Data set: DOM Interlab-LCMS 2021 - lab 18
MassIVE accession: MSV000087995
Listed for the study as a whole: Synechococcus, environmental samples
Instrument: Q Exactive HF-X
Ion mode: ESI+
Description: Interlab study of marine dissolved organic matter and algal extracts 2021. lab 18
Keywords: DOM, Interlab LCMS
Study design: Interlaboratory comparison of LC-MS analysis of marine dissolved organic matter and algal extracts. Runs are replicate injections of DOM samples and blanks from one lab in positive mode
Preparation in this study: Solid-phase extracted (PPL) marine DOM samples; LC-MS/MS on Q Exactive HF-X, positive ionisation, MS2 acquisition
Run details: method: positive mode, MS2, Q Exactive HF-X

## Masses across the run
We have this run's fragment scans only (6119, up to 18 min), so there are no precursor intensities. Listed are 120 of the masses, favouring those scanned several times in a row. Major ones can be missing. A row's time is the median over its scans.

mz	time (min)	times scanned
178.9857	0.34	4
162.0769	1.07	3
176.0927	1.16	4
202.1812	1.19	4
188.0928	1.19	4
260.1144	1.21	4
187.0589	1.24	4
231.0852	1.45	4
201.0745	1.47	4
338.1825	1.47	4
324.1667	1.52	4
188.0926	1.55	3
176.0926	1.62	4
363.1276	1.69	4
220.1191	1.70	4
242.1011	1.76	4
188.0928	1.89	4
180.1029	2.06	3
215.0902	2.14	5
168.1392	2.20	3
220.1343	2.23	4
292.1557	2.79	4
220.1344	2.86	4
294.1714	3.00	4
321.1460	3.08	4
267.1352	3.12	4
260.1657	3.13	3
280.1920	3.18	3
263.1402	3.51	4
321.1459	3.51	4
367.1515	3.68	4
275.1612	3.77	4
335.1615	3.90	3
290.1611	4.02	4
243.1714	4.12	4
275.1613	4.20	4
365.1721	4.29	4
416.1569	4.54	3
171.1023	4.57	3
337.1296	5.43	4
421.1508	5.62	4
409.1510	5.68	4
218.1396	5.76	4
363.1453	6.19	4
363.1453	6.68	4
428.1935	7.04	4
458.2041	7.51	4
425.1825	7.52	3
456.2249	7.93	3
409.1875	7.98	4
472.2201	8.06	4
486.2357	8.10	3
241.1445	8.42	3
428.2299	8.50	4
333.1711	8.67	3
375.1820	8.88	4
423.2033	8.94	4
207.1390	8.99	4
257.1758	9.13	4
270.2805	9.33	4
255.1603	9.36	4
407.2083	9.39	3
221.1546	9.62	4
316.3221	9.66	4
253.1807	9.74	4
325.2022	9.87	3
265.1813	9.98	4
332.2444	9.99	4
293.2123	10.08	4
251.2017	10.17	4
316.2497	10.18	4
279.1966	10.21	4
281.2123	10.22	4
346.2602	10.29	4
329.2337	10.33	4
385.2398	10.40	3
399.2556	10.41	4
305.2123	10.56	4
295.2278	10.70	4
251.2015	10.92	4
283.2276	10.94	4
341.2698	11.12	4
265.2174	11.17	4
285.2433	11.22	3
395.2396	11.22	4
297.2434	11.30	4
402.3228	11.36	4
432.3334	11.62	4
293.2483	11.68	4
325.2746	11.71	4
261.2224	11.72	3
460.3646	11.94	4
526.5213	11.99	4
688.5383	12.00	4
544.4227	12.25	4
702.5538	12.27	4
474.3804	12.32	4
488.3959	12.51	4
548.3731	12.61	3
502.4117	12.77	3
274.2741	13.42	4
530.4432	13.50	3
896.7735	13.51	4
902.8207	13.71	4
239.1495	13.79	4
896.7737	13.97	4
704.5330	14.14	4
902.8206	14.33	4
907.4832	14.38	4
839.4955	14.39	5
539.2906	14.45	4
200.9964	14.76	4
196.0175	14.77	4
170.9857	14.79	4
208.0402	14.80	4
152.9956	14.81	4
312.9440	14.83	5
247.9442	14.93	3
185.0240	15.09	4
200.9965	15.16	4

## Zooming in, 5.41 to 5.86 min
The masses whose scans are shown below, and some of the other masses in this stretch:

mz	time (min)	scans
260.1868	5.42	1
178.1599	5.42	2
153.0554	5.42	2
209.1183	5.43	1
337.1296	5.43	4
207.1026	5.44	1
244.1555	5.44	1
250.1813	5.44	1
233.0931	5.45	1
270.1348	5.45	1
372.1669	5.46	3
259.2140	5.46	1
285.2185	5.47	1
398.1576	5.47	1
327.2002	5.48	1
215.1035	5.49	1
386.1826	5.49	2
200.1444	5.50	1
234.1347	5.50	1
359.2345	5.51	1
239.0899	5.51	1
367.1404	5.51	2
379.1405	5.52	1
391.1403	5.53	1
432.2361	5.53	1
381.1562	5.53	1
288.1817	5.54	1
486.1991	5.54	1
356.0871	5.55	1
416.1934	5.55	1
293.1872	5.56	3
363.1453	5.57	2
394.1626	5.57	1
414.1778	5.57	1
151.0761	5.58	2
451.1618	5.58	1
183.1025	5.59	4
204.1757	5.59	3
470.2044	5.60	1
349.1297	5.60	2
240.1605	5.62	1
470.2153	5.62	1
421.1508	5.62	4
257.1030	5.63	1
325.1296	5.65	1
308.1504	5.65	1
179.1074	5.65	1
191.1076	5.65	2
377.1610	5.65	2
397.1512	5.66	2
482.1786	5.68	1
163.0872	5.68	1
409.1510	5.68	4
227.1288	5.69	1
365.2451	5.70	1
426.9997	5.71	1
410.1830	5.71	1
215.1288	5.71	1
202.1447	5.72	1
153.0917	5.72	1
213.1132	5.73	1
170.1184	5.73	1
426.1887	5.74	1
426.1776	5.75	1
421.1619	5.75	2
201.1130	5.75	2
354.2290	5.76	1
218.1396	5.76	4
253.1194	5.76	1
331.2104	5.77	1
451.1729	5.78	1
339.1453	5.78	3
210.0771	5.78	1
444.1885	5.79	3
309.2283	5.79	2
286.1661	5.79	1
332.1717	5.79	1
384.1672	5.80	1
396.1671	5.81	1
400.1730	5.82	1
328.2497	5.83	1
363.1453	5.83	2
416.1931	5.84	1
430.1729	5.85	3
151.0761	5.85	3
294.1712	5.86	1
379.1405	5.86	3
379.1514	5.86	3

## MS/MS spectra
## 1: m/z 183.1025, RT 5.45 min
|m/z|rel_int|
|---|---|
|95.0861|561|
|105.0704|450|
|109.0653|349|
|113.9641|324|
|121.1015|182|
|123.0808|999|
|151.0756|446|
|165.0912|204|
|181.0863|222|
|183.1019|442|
Composition C10H15O3+; not identified further. Estimated probability 1.00.
Peak formulas, by exact mass:
95.0861 = C7H11+ (loss of C3H4O3)
105.0704 = C8H9+ (loss of C2H6O3)
109.0653 = C7H9O+ (loss of C3H6O2)
121.1015 = C9H13+ (loss of CH2O3)
123.0808 = C8H11O+ (loss of C2H4O2)
151.0756 = C9H11O2+ (loss of CH4O)
165.0912 = C10H13O2+ (loss of H2O)
183.1019 = C10H15O3+ precursor

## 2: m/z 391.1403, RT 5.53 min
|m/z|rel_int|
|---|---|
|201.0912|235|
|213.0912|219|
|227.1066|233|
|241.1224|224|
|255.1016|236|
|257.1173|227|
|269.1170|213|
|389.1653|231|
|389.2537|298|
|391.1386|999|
Ion C20H23O8+, likely [M+H]+ of C20H22O8; structure open. Estimated probability 0.89.
Chance of each structure for C20H22O8 [M+H]+:
36% COC(=O)C(C)C1OC(=O)C=C2C1=CC1OC(=O)C3(C)C(O)C4OC4C2(C)C13
3% COC(=O)C(C)C1OC(=O)C=C2C1=CC1OC(=O)C3(C)C4OC4C(O)C2(C)C13 (in silico)
61% something else
Peak formulas, by exact mass:
201.0912 = C13H13O2+ (loss of C7H10O6)
213.0912 = C14H13O2+ (loss of C6H10O6)
227.1066 = C15H15O2+ (loss of C5H8O6)
241.1224 = C16H17O2+ (loss of C4H6O6)
255.1016 = C16H15O3+ (loss of C4H8O5)
257.1173 = C16H17O3+ (loss of C4H6O5)
269.1170 = C17H17O3+ (loss of C3H6O5)
391.1386 = C20H23O8+ precursor

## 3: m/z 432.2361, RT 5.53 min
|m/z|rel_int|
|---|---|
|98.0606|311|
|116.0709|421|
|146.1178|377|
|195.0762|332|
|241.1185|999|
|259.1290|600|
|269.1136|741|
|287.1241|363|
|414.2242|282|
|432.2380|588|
Ion C19H34N3O8+, likely [M+H]+ of C19H33N3O8; structure open. Estimated probability 0.95. Class: Polypeptides.
Peak formulas, by exact mass:
98.0606 = C5H8NO+
116.0709 = C5H10NO2+
146.1178 = C7H16NO2+
195.0762 = C9H11N2O3+
241.1185 = C11H17N2O4+ (loss of C8H17NO4)
259.1290 = C11H19N2O5+ (loss of C8H15NO3)
269.1136 = C12H17N2O5+ (loss of C7H17NO3)
287.1241 = C12H19N2O6+ (loss of C7H15NO2)
414.2242 = C19H32N3O7+ (loss of H2O)
432.2380 = C19H34N3O8+ precursor

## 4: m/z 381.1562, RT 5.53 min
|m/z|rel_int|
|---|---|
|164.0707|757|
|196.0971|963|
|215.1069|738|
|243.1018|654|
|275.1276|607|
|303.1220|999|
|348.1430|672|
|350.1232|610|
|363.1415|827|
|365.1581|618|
Ion C19H25O8+, likely [M+H]+ of C19H24O8; structure open. Estimated probability 0.78.
Chance of each structure for C19H24O8 [M+H]+:
9% 3,15-Diacetyldeoxynivalenol, CC(=O)OCC12C(C=C(C)C(=O)C1O)OC1C(OC(C)=O)CC2(C)C12CO2
6% CC(=O)OCC12C(C=C(C)C(=O)C1OC(C)=O)OC1C(O)CC2(C)C12CO2
6% 8-Oxodiacetoxyscirpenol, CC(=O)OCC12CC(=O)C(C)=CC1OC1C(O)C(OC(C)=O)C2(C)C12CO2
79% something else
Peak formulas, by exact mass:
215.1069 = C14H15O2+ (loss of C5H10O6)
243.1018 = C15H15O3+ (loss of C4H10O5)
275.1276 = C16H19O4+ (loss of C3H6O4)
303.1220 = C17H19O5+ (loss of C2H6O3)

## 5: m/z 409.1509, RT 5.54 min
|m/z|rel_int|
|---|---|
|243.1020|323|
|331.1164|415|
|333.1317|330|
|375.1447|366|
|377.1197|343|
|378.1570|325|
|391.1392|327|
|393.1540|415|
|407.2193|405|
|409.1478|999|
Tentative composition C20H25O9+. Estimated probability 0.80.
Peak formulas, by exact mass:
243.1020 = C15H15O3+ (loss of C5H10O6)
391.1392 = C20H23O8+ (loss of H2O)
409.1478 = C20H25O9+ precursor

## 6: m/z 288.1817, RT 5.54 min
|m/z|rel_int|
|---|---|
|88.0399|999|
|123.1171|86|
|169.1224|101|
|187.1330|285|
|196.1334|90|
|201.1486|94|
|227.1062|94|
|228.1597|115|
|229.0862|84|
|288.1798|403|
Ion C14H26NO5+, likely [M+H]+ of C14H25NO5; structure open. Estimated probability 0.82.
Peak formulas, by exact mass:
88.0399 = C3H6NO2+
123.1171 = C9H15+ (loss of C5H11NO5)
169.1224 = C10H17O2+ (loss of C4H9NO3)
187.1330 = C10H19O3+ (loss of C4H7NO2)
196.1334 = C11H18NO2+ (loss of C3H8O3)
201.1486 = C11H21O3+ (loss of C3H5NO2)
228.1597 = C12H22NO3+ (loss of C2H4O2)
288.1798 = C14H26NO5+ precursor

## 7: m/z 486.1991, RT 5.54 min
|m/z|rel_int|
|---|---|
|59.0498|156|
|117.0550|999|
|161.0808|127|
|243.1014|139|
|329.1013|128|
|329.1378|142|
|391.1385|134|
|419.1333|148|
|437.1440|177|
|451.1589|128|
Tentative composition C22H32NO11+. Estimated probability 0.57.
Peak formulas, by exact mass:
59.0498 = C3H7O+
117.0550 = C5H9O3+
161.0808 = C7H13O4+
243.1014 = C15H15O3+
329.1378 = C19H21O5+
391.1385 = C20H23O8+
419.1333 = C21H23O9+
437.1440 = C21H25O10+
451.1589 = C22H27O10+ (loss of H2O + NH3)

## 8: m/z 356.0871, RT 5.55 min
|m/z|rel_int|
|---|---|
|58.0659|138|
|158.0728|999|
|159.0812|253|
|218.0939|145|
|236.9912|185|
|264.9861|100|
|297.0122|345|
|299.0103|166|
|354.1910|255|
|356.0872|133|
Likely calcium adduct ion: CaC11H21N2O7Na+. Estimated probability 0.62.

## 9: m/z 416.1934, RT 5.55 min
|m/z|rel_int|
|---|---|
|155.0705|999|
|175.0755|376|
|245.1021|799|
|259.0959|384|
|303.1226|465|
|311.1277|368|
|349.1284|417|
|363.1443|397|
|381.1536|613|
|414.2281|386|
Ion C19H30NO9+, likely [M+NH4]+ of C19H26O9; structure open. A better scan would help confirm this. Estimated probability 0.86.
Peak formulas, by exact mass:
155.0705 = C8H11O3+
175.0755 = C11H11O2+
245.1021 = C11H17O6+ (loss of C8H13NO3)
303.1226 = C17H19O5+
349.1284 = C18H21O7+
363.1443 = C19H23O7+ (loss of 2 H2O + NH3)
381.1536 = C19H25O8+ (loss of H2O + NH3)

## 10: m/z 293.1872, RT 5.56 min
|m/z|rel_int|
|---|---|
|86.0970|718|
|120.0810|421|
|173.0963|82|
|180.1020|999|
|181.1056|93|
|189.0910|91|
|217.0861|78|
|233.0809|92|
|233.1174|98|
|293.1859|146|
Tentatively COC(=O)C(Cc1ccccc1)NC(=O)C(N)CC(C)C or a related isomer (C16H24N2O3, [M+H]+). Estimated probability 0.52. Class: Carboxylic acids and derivatives.
Chance of each structure for C16H24N2O3 [M+H]+:
39% COC(=O)C(Cc1ccccc1)NC(=O)C(N)CC(C)C
61% something else
Peak formulas, by exact mass:
86.0970 = C5H12N+
120.0810 = C8H10N+ (loss of C8H15NO3)
173.0963 = C12H13O+ (loss of C4H12N2O2)
180.1020 = C10H14NO2+ (loss of C6H11NO)
189.0910 = C12H13O2+ (loss of C4H12N2O)
233.1174 = C14H17O3+ (loss of C2H8N2)
293.1859 = C16H25N2O3+ precursor

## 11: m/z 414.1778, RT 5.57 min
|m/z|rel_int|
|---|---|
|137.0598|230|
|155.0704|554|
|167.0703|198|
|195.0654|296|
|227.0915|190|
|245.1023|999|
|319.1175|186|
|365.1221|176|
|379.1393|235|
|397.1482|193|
Tentative composition C19H28NO9+. Estimated probability 0.55.
Peak formulas, by exact mass:
137.0598 = C8H9O2+
155.0704 = C8H11O3+
167.0703 = C9H11O3+
195.0654 = C10H11O4+
227.0915 = C11H15O5+ (loss of C8H13NO4)
245.1023 = C11H17O6+ (loss of C8H11NO3)
319.1175 = C17H19O6+
365.1221 = C18H21O8+
379.1393 = C19H23O8+ (loss of H2O + NH3)
397.1482 = C19H25O9+ (loss of NH3)

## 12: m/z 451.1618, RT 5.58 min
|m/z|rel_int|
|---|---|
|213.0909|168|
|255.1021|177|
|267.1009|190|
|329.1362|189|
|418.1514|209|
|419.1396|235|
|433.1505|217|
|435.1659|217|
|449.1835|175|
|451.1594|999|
Tentative composition C22H27O10+. Estimated probability 0.90.
Chance of each structure for C22H26O10 [M+H]+:
15% CC(=O)OC1C(=O)OC2OC34C(=O)OC5CC(C(C)(C)C)C21C53CC1OC(=O)C(C)C14O
85% something else
Peak formulas, by exact mass:
213.0909 = C14H13O2+
255.1021 = C16H15O3+ (loss of C6H12O7)
267.1009 = C17H15O3+ (loss of C5H12O7)
433.1505 = C22H25O9+ (loss of H2O)
451.1594 = C22H27O10+ precursor

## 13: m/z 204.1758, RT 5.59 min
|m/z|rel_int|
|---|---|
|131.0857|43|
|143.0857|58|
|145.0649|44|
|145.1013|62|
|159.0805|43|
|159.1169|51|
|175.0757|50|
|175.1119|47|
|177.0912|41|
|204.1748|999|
Tentative composition C14H22N+.

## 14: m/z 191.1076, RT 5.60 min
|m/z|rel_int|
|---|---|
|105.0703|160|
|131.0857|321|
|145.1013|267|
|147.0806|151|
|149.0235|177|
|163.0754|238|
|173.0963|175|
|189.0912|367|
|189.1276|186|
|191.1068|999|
Composition C12H15O2+; not identified further. Estimated probability 1.00.
Peak formulas, by exact mass:
105.0703 = C8H9+ (loss of C4H6O2)
131.0857 = C10H11+ (loss of C2H4O2)
145.1013 = C11H13+ (loss of CH2O2)
147.0806 = C10H11O+ (loss of C2H4O)
163.0754 = C10H11O2+ (loss of C2H4)
173.0963 = C12H13O+ (loss of H2O)
191.1068 = C12H15O2+ precursor

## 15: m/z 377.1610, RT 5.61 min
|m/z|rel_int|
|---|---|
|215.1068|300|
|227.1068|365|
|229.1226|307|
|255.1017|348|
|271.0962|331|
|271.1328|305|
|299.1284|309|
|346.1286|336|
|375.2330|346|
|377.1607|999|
Ion C20H25O7+, likely [M+H]+ of C20H24O7; structure open. Estimated probability 0.87.
Peak formulas, by exact mass:
215.1068 = C14H15O2+ (loss of C6H10O5)
227.1068 = C15H15O2+ (loss of C5H10O5)
229.1226 = C15H17O2+ (loss of C5H8O5)
255.1017 = C16H15O3+ (loss of C4H10O4)
271.0962 = C16H15O4+ (loss of C4H10O3)
271.1328 = C17H19O3+ (loss of C3H6O4)
299.1284 = C18H19O4+ (loss of C2H6O3)
377.1607 = C20H25O7+ precursor

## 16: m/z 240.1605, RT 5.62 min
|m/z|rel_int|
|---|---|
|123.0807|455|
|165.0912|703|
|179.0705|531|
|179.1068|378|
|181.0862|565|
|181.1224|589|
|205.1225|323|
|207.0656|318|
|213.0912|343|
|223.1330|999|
Ion C13H22NO3+, likely [M+NH4]+ of C13H18O3; structure open. Estimated probability 0.99.
Peak formulas, by exact mass:
123.0807 = C8H11O+ (loss of C5H11NO2)
165.0912 = C10H13O2+ (loss of C3H9NO)
179.1068 = C11H15O2+ (loss of C2H7NO)
181.0862 = C10H13O3+ (loss of C3H9N)
181.1224 = C11H17O2+ (loss of C2H5NO)
205.1225 = C13H17O2+ (loss of H2O + NH3)
223.1330 = C13H19O3+ (loss of NH3)

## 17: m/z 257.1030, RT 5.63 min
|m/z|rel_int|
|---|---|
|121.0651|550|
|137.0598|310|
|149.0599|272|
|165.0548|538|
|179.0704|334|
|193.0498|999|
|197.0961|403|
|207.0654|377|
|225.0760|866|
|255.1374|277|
Ion C12H17O6+, likely [M+H]+ of C12H16O6; structure open. Estimated probability 0.83.
Peak formulas, by exact mass:
121.0651 = C8H9O+ (loss of C4H8O5)
137.0598 = C8H9O2+ (loss of C4H8O4)
149.0599 = C9H9O2+ (loss of C3H8O4)
165.0548 = C9H9O3+ (loss of C3H8O3)
179.0704 = C10H11O3+ (loss of C2H6O3)
193.0498 = C10H9O4+
207.0654 = C11H11O4+
225.0760 = C11H13O5+ (loss of CH4O)

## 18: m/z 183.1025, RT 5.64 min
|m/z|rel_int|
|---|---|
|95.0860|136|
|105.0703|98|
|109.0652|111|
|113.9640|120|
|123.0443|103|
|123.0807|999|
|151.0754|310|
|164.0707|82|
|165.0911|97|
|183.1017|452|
Composition C10H15O3+; not identified further. Possibly formed in the source. Estimated probability 1.00.
Peak formulas, by exact mass:
95.0860 = C7H11+ (loss of C3H4O3)
105.0703 = C8H9+ (loss of C2H6O3)
109.0652 = C7H9O+ (loss of C3H6O2)
123.0443 = C7H7O2+ (loss of C3H8O)
123.0807 = C8H11O+ (loss of C2H4O2)
151.0754 = C9H11O2+ (loss of CH4O)
165.0911 = C10H13O2+ (loss of H2O)
183.1017 = C10H15O3+ precursor

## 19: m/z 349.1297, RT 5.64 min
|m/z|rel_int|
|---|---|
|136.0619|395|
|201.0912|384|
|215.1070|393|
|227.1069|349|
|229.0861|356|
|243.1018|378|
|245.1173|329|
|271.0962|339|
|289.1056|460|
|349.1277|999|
Ion C18H21O7+, likely [M+H]+ of C18H20O7; structure open. Estimated probability 0.94.
Peak formulas, by exact mass:
201.0912 = C13H13O2+ (loss of C5H8O5)
215.1070 = C14H15O2+ (loss of C4H6O5)
227.1069 = C15H15O2+ (loss of C3H6O5)
229.0861 = C14H13O3+ (loss of C4H8O4)
243.1018 = C15H15O3+ (loss of C3H6O4)
245.1173 = C15H17O3+ (loss of C3H4O4)
271.0962 = C16H15O4+ (loss of C2H6O3)
349.1277 = C18H21O7+ precursor

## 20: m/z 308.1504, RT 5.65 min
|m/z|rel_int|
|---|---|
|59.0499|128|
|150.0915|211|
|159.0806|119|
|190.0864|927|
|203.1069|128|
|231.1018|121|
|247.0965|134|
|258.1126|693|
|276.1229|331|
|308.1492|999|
Composition C16H22NO5+; not identified further. Estimated probability 1.00.
Peak formulas, by exact mass:
59.0499 = C3H7O+
150.0915 = C9H12NO+ (loss of C7H10O4)
159.0806 = C11H11O+ (loss of C5H11NO4)
190.0864 = C11H12NO2+ (loss of C5H10O3)
203.1069 = C13H15O2+ (loss of C3H7NO3)
231.1018 = C14H15O3+ (loss of C2H7NO2)
247.0965 = C14H15O4+ (loss of C2H7NO)
258.1126 = C15H16NO3+
276.1229 = C15H18NO4+ (loss of CH4O)
308.1492 = C16H22NO5+ precursor

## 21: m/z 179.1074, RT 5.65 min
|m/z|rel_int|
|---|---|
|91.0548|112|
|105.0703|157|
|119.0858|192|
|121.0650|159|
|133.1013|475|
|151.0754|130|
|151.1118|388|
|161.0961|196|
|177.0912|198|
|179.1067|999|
Level 4: C11H15O2+.
Peak formulas, by exact mass:
91.0548 = C7H7+ (loss of C4H8O2)
105.0703 = C8H9+ (loss of C3H6O2)
119.0858 = C9H11+ (loss of C2H4O2)
121.0650 = C8H9O+ (loss of C3H6O)
133.1013 = C10H13+ (loss of CH2O2)
151.0754 = C9H11O2+ (loss of C2H4)
151.1118 = C10H15O+ (loss of CO)
161.0961 = C11H13O+ (loss of H2O)
179.1067 = C11H15O2+ precursor

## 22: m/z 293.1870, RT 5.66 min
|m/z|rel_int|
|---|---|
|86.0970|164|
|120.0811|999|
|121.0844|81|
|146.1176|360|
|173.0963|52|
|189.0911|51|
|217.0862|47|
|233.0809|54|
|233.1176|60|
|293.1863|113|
Tentatively COC(=O)C(CC(C)C)NC(=O)C(N)Cc1ccccc1 or a related isomer (C16H24N2O3, [M+H]+). Estimated probability 0.51. Class: Carboxylic acids and derivatives.
Chance of each structure for C16H24N2O3 [M+H]+:
36% COC(=O)C(CC(C)C)NC(=O)C(N)Cc1ccccc1
64% something else
Peak formulas, by exact mass:
86.0970 = C5H12N+
120.0811 = C8H10N+ (loss of C8H15NO3)
146.1176 = C7H16NO2+ (loss of C9H9NO)
173.0963 = C12H13O+ (loss of C4H12N2O2)
189.0911 = C12H13O2+ (loss of C4H12N2O)
233.1176 = C14H17O3+ (loss of C2H8N2)
293.1863 = C16H25N2O3+ precursor

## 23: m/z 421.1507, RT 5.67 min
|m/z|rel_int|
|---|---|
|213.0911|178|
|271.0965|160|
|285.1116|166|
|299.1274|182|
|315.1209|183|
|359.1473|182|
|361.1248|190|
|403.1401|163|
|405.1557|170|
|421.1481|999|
Ion C21H25O9+, likely [M+H]+ of C21H24O9; structure open. Estimated probability 0.83.
Peak formulas, by exact mass:
213.0911 = C14H13O2+
271.0965 = C16H15O4+ (loss of C5H10O5)
285.1116 = C17H17O4+ (loss of C4H8O5)
299.1274 = C18H19O4+ (loss of C3H6O5)
403.1401 = C21H23O8+ (loss of H2O)
421.1481 = C21H25O9+ precursor

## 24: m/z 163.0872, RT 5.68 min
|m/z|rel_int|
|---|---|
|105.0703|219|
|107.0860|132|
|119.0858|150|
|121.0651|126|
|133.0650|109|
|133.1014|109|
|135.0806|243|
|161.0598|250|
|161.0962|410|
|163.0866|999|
Ion C9H11N2O+, likely [M+H]+ of C9H10N2O; structure open.

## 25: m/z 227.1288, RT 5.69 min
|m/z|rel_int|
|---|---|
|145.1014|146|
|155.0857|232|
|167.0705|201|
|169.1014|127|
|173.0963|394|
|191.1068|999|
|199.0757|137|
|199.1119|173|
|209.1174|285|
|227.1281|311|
Composition C12H19O4+; not identified further. Estimated probability 0.99.
Peak formulas, by exact mass:
145.1014 = C11H13+
155.0857 = C12H11+
167.0705 = C9H11O3+ (loss of C3H8O)
173.0963 = C12H13O+ (loss of 3 H2O)
191.1068 = C12H15O2+ (loss of 2 H2O)
209.1174 = C12H17O3+ (loss of H2O)
227.1281 = C12H19O4+ precursor

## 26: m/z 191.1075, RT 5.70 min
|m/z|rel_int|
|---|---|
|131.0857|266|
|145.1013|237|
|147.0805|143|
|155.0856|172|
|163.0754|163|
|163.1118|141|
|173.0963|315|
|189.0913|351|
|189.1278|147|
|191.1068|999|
Composition C12H15O2+; not identified further. Estimated probability 1.00.
Peak formulas, by exact mass:
131.0857 = C10H11+ (loss of C2H4O2)
145.1013 = C11H13+ (loss of CH2O2)
147.0805 = C10H11O+ (loss of C2H4O)
155.0856 = C12H11+ (loss of 2 H2O)
163.0754 = C10H11O2+ (loss of C2H4)
163.1118 = C11H15O+ (loss of CO)
173.0963 = C12H13O+ (loss of H2O)
191.1068 = C12H15O2+ precursor

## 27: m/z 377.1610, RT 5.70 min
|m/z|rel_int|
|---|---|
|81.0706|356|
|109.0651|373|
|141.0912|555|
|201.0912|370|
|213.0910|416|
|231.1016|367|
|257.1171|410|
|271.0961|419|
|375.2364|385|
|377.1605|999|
Composition C20H25O7+; not identified further. Estimated probability 0.99.
Peak formulas, by exact mass:
81.0706 = C6H9+
109.0651 = C7H9O+
141.0912 = C8H13O2+
201.0912 = C13H13O2+ (loss of C7H12O5)
213.0910 = C14H13O2+ (loss of C6H12O5)
231.1016 = C14H15O3+ (loss of C6H10O4)
257.1171 = C16H17O3+ (loss of C4H8O4)
271.0961 = C16H15O4+ (loss of C4H10O3)
377.1605 = C20H25O7+ precursor

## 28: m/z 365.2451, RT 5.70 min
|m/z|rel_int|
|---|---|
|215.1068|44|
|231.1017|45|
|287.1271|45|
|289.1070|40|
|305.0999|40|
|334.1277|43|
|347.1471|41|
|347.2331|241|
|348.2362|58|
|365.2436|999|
Tentative composition C20H33N2O4+.

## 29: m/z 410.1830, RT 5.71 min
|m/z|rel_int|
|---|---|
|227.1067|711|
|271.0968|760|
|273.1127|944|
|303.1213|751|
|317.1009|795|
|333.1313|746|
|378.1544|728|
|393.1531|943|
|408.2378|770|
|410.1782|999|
Tentative composition C20H28NO8+. Estimated probability 0.59.
Peak formulas, by exact mass:
227.1067 = C15H15O2+ (loss of C5H13NO6)
273.1127 = C16H17O4+ (loss of C4H11NO4)
378.1544 = C19H24NO7+ (loss of CH4O)
393.1531 = C20H25O8+ (loss of NH3)
410.1782 = C20H28NO8+ precursor

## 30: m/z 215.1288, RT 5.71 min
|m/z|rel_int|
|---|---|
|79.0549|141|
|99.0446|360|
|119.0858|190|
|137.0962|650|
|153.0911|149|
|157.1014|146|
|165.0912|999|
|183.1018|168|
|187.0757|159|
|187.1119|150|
Ion C11H19O4+, likely [M+H]+ of C11H18O4; structure open. Estimated probability 0.96.
Peak formulas, by exact mass:
79.0549 = C6H7+ (loss of C5H12O4)
99.0446 = C5H7O2+ (loss of C6H12O2)
119.0858 = C9H11+
137.0962 = C9H13O+ (loss of C2H6O3)
153.0911 = C9H13O2+ (loss of C2H6O2)
165.0912 = C10H13O2+
183.1018 = C10H15O3+ (loss of CH4O)

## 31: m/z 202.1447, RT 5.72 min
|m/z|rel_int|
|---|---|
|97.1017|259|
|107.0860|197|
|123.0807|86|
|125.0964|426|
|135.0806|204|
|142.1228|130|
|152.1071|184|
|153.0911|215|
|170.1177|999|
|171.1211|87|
Ion C10H20NO3+, likely [M+H]+ of C10H19NO3; structure open. Estimated probability 0.96. Class: Fatty Acyls.
Chance of each structure for C10H19NO3 [M+H]+:
42% methyl 9-amino-9-oxononanoate, COC(=O)CCCCCCCC(N)=O
3% 10-amino-10-oxodecanoic acid, NC(=O)CCCCCCCCC(=O)O
3% 8-amino-3,6-dimethyl-8-oxooctanoic acid, CC(CCC(C)CC(=O)O)CC(N)=O
52% something else
Peak formulas, by exact mass:
97.1017 = C7H13+ (loss of C3H7NO3)
107.0860 = C8H11+
123.0807 = C8H11O+
125.0964 = C8H13O+ (loss of C2H7NO2)
135.0806 = C9H11O+
142.1228 = C8H16NO+ (loss of C2H4O2)
152.1071 = C9H14NO+
153.0911 = C9H13O2+
170.1177 = C9H16NO2+ (loss of CH4O)

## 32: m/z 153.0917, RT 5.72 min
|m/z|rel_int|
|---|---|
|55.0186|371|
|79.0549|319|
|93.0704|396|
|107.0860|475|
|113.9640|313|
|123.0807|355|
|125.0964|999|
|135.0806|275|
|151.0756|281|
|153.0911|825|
Composition C9H13O2+; not identified further. Estimated probability 1.00.
Peak formulas, by exact mass:
55.0186 = C3H3O+ (loss of C6H10O)
79.0549 = C6H7+ (loss of C3H6O2)
93.0704 = C7H9+ (loss of C2H4O2)
107.0860 = C8H11+ (loss of CH2O2)
123.0807 = C8H11O+ (loss of CH2O)
125.0964 = C8H13O+ (loss of CO)
135.0806 = C9H11O+ (loss of H2O)
153.0911 = C9H13O2+ precursor

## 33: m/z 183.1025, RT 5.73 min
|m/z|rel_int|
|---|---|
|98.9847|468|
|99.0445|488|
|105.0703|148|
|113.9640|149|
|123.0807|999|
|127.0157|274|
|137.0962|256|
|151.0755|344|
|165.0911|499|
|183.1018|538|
Composition C10H15O3+; not identified further. Estimated probability 1.00.
Peak formulas, by exact mass:
99.0445 = C5H7O2+ (loss of C5H8O)
105.0703 = C8H9+ (loss of C2H6O3)
123.0807 = C8H11O+ (loss of C2H4O2)
137.0962 = C9H13O+ (loss of CH2O2)
151.0755 = C9H11O2+ (loss of CH4O)
165.0911 = C10H13O2+ (loss of H2O)
183.1018 = C10H15O3+ precursor

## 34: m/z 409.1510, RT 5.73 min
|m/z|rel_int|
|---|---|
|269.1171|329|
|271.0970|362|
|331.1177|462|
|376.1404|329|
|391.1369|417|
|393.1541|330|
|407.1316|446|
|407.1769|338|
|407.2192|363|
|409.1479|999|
Tentative composition C20H25O9+. Estimated probability 0.85.
Peak formulas, by exact mass:
269.1171 = C17H17O3+ (loss of C3H8O6)
271.0970 = C16H15O4+ (loss of C4H10O5)
331.1177 = C18H19O6+ (loss of C2H6O3)
409.1479 = C20H25O9+ precursor

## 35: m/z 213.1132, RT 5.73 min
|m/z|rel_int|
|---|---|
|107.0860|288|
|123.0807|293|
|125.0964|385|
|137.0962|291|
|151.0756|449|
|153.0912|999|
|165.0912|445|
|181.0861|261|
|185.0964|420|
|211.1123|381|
Ion C11H17O4+, likely [M+H]+ of C11H16O4; structure open. Estimated probability 0.93.
Peak formulas, by exact mass:
107.0860 = C8H11+ (loss of C3H6O4)
123.0807 = C8H11O+ (loss of C3H6O3)
125.0964 = C8H13O+ (loss of C3H4O3)
137.0962 = C9H13O+ (loss of C2H4O3)
151.0756 = C9H11O2+ (loss of C2H6O2)
153.0912 = C9H13O2+ (loss of C2H4O2)
165.0912 = C10H13O2+ (loss of CH4O2)
181.0861 = C10H13O3+ (loss of CH4O)

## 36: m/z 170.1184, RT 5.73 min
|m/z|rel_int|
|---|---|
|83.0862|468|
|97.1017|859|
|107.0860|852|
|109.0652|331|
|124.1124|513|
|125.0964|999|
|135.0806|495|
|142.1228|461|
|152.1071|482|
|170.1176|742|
Composition C9H16NO2+; not identified further. Possibly formed in the source. Estimated probability 1.00.
Peak formulas, by exact mass:
83.0862 = C6H11+ (loss of C3H5NO2)
97.1017 = C7H13+ (loss of C2H3NO2)
107.0860 = C8H11+ (loss of CH5NO2)
109.0652 = C7H9O+ (loss of C2H7NO)
124.1124 = C8H14N+ (loss of CH2O2)
125.0964 = C8H13O+ (loss of CH3NO)
135.0806 = C9H11O+ (loss of H2O + NH3)
142.1228 = C8H16NO+ (loss of CO)
152.1071 = C9H14NO+ (loss of H2O)
170.1176 = C9H16NO2+ precursor

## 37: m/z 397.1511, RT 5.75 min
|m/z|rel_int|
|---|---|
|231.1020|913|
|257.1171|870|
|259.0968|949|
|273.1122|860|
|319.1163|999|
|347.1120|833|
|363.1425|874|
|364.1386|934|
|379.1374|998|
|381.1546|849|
Tentative composition C19H25O9+. Estimated probability 0.81.
Chance of each structure for C19H24O9 [M+H]+:
19% Hirsutolide, CC(=O)OCC1=C2C(=CC3(C)CCC(O)(O3)C(C)(O)CC2OC(C)=O)OC1=O
10% 8-C-Glucosyl-(R)-aloesol, Cc1cc(O)c(C2OC(CO)C(O)C(O)C2O)c2oc(CC(C)O)cc(=O)c12
71% something else
Peak formulas, by exact mass:
231.1020 = C14H15O3+ (loss of C5H10O6)
257.1171 = C16H17O3+ (loss of C3H8O6)
259.0968 = C15H15O4+ (loss of C4H10O5)
273.1122 = C16H17O4+ (loss of C3H8O5)
347.1120 = C18H19O7+

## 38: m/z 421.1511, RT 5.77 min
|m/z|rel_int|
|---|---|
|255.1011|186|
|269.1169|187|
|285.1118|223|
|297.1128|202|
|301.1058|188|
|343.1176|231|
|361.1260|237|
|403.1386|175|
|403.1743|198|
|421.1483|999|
Ion C21H25O9+, likely [M+H]+ of C21H24O9; structure open. Estimated probability 0.83.
Peak formulas, by exact mass:
255.1011 = C16H15O3+ (loss of C5H10O6)
269.1169 = C17H17O3+ (loss of C4H8O6)
285.1118 = C17H17O4+ (loss of C4H8O5)
297.1128 = C18H17O4+ (loss of C3H8O5)
343.1176 = C19H19O6+ (loss of C2H6O3)
403.1386 = C21H23O8+ (loss of H2O)
421.1483 = C21H25O9+ precursor

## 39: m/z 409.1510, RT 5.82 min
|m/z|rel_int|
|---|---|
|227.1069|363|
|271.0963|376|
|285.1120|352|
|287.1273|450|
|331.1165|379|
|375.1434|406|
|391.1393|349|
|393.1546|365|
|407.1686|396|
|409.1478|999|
Composition C20H25O9+; not identified further. Estimated probability 0.99.
Peak formulas, by exact mass:
227.1069 = C15H15O2+ (loss of C5H10O7)
271.0963 = C16H15O4+ (loss of C4H10O5)
285.1120 = C17H17O4+ (loss of C3H8O5)
287.1273 = C17H19O4+ (loss of C3H6O5)
391.1393 = C20H23O8+ (loss of H2O)
409.1478 = C20H25O9+ precursor

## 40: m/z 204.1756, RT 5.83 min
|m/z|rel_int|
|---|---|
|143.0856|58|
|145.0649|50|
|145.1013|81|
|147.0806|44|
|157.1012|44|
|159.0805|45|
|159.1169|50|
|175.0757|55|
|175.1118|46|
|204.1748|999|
Tentative composition C14H22N+.

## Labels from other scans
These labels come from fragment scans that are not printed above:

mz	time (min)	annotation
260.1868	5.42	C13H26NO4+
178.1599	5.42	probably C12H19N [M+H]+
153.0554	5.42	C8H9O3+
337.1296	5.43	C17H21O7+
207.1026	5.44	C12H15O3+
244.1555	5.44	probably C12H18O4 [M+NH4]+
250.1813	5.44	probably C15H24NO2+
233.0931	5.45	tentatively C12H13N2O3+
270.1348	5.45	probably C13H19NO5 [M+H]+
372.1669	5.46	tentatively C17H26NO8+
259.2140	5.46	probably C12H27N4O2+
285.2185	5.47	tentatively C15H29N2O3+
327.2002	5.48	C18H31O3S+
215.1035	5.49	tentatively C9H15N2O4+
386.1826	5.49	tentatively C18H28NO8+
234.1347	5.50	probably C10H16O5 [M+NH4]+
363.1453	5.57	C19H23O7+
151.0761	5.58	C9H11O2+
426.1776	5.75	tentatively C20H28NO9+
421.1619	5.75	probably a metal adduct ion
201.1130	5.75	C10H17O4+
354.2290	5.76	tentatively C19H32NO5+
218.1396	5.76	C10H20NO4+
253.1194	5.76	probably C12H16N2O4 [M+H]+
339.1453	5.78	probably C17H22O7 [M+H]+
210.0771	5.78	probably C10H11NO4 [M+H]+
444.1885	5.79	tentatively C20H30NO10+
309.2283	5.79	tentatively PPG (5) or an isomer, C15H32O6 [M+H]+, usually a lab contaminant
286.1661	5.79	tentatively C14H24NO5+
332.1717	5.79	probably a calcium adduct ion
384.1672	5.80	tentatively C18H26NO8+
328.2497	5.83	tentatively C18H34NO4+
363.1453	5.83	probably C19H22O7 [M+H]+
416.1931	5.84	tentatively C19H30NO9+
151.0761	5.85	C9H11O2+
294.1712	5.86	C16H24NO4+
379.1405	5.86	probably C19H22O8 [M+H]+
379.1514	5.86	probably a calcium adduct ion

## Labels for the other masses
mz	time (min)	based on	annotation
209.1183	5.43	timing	probably [M+H-H2O]+ of the molecule that gives 244.1555 (C12H18O4)
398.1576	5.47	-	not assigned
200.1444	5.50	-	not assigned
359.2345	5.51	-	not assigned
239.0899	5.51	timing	probably [M+Na]+ of the molecule that gives 234.1347 (C10H16O5)
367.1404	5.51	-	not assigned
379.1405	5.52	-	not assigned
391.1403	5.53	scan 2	probably C20H22O8 [M+H]+
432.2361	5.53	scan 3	probably C19H33N3O8 [M+H]+
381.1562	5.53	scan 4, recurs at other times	probably C19H24O8 [M+H]+ (perhaps background, or a peak's tail)
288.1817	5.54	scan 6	probably C14H25NO5 [M+H]+
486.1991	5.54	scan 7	tentatively C22H32NO11+
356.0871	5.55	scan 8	probably a calcium adduct ion
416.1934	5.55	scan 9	probably C19H26O9 [M+NH4]+
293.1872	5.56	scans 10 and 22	tentatively COC(=O)C(Cc1ccccc1)NC(=O)C(N)CC(C)C or an isomer, C16H24N2O3 [M+H]+
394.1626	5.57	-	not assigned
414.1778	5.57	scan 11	tentatively C19H28NO9+
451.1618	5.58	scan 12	tentatively C22H27O10+
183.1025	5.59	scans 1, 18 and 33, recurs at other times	C10H15O3+ (perhaps background, or a peak's tail)
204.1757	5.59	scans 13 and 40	tentatively C14H22N+
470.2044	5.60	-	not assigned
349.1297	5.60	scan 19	probably C18H20O7 [M+H]+
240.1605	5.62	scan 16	probably C13H18O3 [M+NH4]+
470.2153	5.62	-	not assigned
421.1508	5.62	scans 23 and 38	probably C21H24O9 [M+H]+
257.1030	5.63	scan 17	probably C12H16O6 [M+H]+
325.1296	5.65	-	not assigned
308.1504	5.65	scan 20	C16H22NO5+
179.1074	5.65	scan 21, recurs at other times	C11H15O2+ (perhaps background, or a peak's tail)
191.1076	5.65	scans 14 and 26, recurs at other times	C12H15O2+ (perhaps background, or a peak's tail)
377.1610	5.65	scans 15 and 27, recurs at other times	probably C20H24O7 [M+H]+ (perhaps background, or a peak's tail)
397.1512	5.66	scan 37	tentatively C19H25O9+
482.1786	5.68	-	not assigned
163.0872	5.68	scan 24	probably C9H10N2O [M+H]+
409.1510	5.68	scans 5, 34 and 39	tentatively C20H25O9+
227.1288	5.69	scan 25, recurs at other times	C12H19O4+ (perhaps background, or a peak's tail)
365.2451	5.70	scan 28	tentatively C20H33N2O4+
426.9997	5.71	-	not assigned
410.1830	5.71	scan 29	tentatively C20H28NO8+
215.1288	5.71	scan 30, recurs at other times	probably C11H18O4 [M+H]+ (perhaps background, or a peak's tail)
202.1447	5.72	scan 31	probably C10H19NO3 [M+H]+
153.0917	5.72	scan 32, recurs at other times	C9H13O2+ (perhaps background, or a peak's tail)
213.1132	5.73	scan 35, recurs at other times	probably C11H16O4 [M+H]+ (perhaps background, or a peak's tail)
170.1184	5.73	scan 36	C9H16NO2+
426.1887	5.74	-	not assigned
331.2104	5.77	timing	probably [M+Na]+ of the molecule that gives 309.2283 (tentatively PPG (5) or an isomer), usually a lab contaminant
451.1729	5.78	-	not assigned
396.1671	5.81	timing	probably [M+NH4]+ of the molecule that gives 379.1405 (C19H22O8)
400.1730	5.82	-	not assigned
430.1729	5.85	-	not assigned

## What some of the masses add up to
- At 5.44 min, 2 masses probably come from one molecule, C12H18O4: 244.1555 [M+NH4]+ and 209.1183 [M+H-H2O]+.
- At 5.50 min, 2 masses probably come from one molecule, C10H16O5: 234.1347 [M+NH4]+ and 239.0899 [M+Na]+.
- At 5.79 min, 2 masses probably come from one molecule, tentatively PPG (5) or an isomer (C15H32O6), usually a lab contaminant: 309.2283 [M+H]+ and 331.2104 [M+Na]+.
- At 5.86 min, 2 masses probably come from one molecule, C19H22O8: 379.1405 [M+H]+ and 396.1671 [M+NH4]+.